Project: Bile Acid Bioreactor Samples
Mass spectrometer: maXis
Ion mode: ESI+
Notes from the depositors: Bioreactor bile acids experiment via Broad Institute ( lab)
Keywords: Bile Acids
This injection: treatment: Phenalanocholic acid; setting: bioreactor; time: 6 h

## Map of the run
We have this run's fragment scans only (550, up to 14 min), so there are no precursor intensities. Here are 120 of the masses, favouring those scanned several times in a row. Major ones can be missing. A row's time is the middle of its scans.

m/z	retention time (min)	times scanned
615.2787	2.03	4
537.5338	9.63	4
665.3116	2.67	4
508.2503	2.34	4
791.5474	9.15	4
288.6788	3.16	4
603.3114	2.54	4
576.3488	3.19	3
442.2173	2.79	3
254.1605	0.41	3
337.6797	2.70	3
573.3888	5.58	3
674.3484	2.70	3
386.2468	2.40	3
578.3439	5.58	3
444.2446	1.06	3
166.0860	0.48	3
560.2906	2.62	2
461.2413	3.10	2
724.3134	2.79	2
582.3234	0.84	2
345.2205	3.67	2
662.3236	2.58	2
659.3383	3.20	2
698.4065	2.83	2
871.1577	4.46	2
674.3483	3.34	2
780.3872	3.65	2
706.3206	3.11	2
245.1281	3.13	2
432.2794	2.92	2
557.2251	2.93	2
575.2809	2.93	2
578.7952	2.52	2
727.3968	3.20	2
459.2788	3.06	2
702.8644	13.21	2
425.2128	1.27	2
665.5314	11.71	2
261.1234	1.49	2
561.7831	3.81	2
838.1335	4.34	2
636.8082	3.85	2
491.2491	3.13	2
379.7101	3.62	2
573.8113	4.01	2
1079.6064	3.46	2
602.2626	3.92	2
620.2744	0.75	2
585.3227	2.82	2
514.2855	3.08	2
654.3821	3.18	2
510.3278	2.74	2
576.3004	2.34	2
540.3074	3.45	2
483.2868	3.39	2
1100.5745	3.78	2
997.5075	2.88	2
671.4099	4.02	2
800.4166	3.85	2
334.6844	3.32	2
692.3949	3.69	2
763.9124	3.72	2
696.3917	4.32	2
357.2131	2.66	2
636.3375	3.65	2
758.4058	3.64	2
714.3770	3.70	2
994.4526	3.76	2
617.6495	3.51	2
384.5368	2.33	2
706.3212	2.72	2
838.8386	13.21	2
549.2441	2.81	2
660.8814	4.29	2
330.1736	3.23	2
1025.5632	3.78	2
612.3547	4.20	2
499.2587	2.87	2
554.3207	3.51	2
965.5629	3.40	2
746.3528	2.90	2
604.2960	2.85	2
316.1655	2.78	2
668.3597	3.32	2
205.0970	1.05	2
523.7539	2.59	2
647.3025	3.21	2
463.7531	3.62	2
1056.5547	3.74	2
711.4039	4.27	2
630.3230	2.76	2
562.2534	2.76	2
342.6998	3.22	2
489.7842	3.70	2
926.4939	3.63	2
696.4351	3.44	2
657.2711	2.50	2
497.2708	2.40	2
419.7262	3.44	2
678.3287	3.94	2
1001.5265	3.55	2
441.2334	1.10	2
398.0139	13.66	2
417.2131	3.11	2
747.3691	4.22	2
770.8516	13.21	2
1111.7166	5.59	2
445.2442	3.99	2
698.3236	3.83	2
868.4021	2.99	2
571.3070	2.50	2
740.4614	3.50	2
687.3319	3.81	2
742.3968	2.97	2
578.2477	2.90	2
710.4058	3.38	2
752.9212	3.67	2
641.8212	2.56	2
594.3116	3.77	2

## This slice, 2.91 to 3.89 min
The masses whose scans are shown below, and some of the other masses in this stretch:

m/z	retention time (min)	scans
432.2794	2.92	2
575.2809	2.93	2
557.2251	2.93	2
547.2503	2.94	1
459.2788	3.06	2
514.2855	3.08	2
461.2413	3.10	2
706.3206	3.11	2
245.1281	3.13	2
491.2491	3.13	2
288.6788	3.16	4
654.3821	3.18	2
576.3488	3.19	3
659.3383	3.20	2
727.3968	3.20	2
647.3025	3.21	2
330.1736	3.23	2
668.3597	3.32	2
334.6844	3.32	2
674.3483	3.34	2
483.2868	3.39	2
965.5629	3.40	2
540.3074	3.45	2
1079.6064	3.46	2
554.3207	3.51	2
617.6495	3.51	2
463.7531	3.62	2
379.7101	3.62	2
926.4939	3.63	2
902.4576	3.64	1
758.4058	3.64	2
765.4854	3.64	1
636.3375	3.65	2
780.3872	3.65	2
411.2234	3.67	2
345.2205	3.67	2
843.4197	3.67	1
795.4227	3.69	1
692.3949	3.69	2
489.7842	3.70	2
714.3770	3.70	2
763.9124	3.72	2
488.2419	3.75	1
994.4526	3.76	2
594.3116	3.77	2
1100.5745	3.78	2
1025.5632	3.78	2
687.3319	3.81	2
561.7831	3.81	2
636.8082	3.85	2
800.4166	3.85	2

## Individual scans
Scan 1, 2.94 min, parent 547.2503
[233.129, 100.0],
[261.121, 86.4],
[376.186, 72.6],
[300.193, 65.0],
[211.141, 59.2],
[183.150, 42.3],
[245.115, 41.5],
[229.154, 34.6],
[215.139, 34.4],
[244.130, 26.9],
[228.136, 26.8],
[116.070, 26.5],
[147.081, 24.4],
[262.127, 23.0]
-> Ranked ion formulas (unconfirmed): C24H39N2O12+, score 0.14. Small ions: 116.070 C5H10NO2+.

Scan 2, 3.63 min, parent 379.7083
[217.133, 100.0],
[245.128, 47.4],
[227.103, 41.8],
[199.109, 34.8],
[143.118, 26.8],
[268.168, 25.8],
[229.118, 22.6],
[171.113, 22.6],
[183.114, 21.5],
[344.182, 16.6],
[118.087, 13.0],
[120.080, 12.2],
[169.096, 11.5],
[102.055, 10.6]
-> Small ions: 118.087 C5H12NO2+, 102.055 C4H8NO2+.

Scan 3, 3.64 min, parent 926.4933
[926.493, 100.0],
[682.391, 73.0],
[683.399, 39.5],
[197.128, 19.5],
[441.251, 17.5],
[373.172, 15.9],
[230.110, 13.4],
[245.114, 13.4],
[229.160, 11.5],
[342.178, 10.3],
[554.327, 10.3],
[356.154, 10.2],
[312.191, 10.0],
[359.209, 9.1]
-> Likely formula C45H67N9O12 ([M+H]+, ion C45H68N9O12+). A better scan would help confirm this. (p = 0.72)

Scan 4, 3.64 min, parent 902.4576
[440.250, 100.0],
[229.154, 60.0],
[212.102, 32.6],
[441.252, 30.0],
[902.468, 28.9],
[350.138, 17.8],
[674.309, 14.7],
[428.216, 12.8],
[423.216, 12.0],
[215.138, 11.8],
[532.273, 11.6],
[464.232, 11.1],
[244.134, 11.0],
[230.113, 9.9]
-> Likely formula C42H63N9O13 ([M+H]+, ion C42H64N9O13+). A better scan would help confirm this. (p = 0.85).
Ranked candidates for C42H63N9O13 [M+H]+: CCC(C)C(NC(=O)C1CCCN1C(=O)C(CC(N)=O)NC(=O)C1CCCN1C(=O)C(NC(=O)C(CC(=O)O)NC(=O)C(CO)NC(=O)C(N)Cc1ccccc1)C(C)CC)C(=O)O: 22%; other: 78%

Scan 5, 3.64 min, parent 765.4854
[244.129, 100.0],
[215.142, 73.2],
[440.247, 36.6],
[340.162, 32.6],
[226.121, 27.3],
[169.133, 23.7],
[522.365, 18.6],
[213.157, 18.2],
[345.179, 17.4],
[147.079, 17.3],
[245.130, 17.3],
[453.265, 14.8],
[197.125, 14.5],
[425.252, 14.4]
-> Assigned product ions: 215.142 C15H19O+, 169.133 C9H17N2O+, 147.079 C10H11O+. Likely formula C37H64N8O9 ([M+H]+, ion C37H65N8O9+). (p = 0.85)

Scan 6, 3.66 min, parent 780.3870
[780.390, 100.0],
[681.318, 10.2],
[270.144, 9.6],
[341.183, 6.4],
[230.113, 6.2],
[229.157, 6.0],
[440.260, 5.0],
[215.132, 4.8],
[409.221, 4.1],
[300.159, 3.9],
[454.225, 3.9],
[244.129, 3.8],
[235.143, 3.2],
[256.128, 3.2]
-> Likely formula C37H55N7O10 ([M+Na]+, ion C37H55N7NaO10+). This ion alone may not settle the call. (p = 0.81)

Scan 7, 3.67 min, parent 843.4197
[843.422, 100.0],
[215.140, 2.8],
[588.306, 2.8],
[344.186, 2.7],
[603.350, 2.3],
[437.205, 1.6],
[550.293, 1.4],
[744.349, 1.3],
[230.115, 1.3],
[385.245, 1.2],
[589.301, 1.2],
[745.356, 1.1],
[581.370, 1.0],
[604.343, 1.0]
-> Likely formula C38H60N8O12 ([M+Na]+, ion C38H60N8NaO12+). This ion alone may not settle the call. (p = 0.87)

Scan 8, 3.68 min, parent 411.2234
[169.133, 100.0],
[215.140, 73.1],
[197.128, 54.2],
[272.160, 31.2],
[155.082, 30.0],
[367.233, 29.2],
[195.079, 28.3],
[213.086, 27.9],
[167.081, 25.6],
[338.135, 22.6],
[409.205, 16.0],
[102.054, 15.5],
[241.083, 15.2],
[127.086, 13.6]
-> Mass differences fit CO2 to 367.233. Small ions: 102.054 C4H8NO2+.

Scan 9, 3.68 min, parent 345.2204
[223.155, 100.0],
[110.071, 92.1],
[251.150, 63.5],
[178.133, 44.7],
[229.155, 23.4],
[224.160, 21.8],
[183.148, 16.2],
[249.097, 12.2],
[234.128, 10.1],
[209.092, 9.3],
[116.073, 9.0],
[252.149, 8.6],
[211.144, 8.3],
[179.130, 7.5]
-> Reads as magnesium adduct ion (MgC13H34N2O5Na+). (p = 0.51)

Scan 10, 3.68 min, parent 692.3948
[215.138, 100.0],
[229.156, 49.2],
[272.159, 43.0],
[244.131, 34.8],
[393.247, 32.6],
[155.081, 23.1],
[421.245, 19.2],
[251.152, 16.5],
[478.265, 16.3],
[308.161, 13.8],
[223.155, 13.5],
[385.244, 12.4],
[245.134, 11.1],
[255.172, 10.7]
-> No annotation.

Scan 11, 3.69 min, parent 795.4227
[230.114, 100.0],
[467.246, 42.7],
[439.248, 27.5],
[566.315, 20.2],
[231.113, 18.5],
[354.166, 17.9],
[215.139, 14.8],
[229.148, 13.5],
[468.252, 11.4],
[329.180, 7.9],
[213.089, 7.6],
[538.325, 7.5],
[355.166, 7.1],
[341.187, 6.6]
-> Likely formula C36H58N8O12 ([M+H]+, ion C36H59N8O12+). (p = 0.75).
Ranked candidates for C36H58N8O12 [M+H]+: CCC(C)C(NC(=O)C(CCC(=O)O)NC(=O)C(CC(C)C)NC(=O)C1CCC(=O)N1)C(=O)NC(C(=O)N1CCCC1C(=O)NC(CC(N)=O)C(=O)O)C(C)C (in silico): 8%; CCC(C)C(NC(=O)C1CCC(=O)N1)C(=O)NC(CCC(=O)O)C(=O)NC(C(=O)NC(C(=O)N1CCCC1C(=O)NC(CC(N)=O)C(=O)O)C(C)C)C(C)CC (in silico): 3%; other: 89%

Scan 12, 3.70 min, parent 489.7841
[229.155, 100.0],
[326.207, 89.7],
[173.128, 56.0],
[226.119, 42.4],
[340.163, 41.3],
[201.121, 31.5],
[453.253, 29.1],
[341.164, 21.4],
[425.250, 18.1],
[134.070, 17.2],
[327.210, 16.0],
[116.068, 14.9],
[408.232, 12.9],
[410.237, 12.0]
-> Unassigned.

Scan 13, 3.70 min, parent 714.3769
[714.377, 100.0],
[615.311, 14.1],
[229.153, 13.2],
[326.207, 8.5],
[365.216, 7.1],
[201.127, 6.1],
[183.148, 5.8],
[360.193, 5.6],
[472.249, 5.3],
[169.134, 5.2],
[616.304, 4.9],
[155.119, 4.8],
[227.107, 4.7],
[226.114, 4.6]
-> Small ions: 155.119 C8H15N2O+.

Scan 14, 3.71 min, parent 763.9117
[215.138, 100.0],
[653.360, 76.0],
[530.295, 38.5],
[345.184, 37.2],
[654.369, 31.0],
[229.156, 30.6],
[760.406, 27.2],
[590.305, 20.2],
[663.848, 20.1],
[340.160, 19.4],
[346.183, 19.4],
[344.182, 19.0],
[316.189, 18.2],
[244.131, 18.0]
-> Unassigned.

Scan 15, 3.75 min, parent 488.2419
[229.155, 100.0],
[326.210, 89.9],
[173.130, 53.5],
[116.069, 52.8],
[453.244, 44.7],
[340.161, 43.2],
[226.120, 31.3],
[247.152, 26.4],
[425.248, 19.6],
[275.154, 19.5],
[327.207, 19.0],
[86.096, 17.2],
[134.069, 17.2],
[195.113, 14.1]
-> Small ions: 116.069 C5H10NO2+, 86.096 C5H12N+. Often a marker: 86.096 (leucine or isoleucine immonium); isomers are possible.

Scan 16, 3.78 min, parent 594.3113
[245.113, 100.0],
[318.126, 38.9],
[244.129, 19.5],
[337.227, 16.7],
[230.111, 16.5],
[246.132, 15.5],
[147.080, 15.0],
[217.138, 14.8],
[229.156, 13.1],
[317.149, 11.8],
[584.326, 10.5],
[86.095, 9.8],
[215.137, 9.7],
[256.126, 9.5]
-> Small ions: 86.095 C5H12N+.

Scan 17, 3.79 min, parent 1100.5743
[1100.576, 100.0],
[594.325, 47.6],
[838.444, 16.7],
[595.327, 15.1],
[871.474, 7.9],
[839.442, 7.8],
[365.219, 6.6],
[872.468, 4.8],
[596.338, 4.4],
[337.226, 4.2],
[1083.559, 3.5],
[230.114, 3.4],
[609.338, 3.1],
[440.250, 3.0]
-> Ion formula C55H78N11O13+; adduct and structure open.

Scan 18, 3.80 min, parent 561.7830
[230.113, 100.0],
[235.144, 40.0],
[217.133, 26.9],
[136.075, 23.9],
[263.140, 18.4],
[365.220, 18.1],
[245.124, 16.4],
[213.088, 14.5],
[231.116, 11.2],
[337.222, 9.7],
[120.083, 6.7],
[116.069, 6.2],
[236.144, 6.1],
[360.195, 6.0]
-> Small ions: 116.069 C5H10NO2+.

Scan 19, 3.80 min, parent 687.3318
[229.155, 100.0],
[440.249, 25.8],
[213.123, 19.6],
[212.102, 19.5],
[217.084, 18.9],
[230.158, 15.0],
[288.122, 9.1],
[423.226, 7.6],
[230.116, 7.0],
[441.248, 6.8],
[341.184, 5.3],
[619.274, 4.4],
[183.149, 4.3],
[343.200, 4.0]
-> No confident match or formula.

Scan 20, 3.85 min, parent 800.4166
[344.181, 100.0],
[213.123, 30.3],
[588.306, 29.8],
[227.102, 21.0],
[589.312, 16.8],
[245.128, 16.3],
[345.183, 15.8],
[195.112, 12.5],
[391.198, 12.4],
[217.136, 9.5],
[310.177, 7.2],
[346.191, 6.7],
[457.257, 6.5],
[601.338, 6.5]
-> Likely formula C39H57N7O11 ([M+H]+, ion C39H58N7O11+). (p = 0.88) Likely class: Carboxylic acids and derivatives.

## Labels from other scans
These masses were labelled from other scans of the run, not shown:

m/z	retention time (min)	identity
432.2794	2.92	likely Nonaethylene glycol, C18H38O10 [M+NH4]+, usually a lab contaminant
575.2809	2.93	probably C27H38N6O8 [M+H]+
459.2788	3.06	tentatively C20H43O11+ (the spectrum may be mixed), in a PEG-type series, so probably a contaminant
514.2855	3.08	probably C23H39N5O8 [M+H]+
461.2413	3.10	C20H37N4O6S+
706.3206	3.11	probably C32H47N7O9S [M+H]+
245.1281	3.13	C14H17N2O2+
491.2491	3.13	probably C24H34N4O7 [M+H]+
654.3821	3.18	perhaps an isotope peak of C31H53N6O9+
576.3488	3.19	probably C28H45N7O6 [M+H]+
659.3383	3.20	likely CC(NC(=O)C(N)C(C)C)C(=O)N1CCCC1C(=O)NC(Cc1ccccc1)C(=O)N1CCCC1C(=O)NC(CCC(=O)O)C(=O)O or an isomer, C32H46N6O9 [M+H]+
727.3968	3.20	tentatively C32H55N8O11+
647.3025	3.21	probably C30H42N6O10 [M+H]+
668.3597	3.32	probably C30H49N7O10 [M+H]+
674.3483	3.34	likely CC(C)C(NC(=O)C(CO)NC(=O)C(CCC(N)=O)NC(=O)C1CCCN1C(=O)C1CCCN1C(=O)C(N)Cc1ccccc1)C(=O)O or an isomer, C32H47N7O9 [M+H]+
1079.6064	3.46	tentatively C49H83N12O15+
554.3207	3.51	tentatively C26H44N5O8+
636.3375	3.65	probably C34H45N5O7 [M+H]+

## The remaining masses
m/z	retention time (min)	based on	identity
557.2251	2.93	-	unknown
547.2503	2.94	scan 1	unknown
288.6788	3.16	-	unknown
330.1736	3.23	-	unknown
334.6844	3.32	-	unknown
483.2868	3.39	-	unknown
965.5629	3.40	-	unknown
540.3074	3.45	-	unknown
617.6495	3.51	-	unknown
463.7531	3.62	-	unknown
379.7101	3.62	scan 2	unknown
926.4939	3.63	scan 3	probably C45H67N9O12 [M+H]+
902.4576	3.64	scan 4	probably C42H63N9O13 [M+H]+
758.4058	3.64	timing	probably [M+H]+ of the molecule that gives 780.3872 (C37H55N7O10)
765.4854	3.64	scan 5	probably C37H64N8O9 [M+H]+
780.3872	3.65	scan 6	probably C37H55N7O10 [M+Na]+
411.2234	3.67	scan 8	unknown
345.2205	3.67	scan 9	probably a magnesium adduct ion
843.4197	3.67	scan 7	probably C38H60N8O12 [M+Na]+
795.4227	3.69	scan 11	probably C36H58N8O12 [M+H]+
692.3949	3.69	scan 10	unknown
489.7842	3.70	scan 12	unknown
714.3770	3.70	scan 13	unknown
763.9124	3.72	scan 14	unknown
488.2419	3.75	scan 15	unknown
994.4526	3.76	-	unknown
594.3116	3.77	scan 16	unknown
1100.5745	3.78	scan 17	probably C55H78N11O13+
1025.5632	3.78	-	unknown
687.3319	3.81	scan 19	unknown
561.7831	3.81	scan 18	unknown
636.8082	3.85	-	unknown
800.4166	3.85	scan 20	probably C39H57N7O11 [M+H]+

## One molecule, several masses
- At 3.65 min, 2 masses probably come from one molecule, C37H55N7O10: 780.3872 [M+Na]+ and 758.4058 [M+H]+.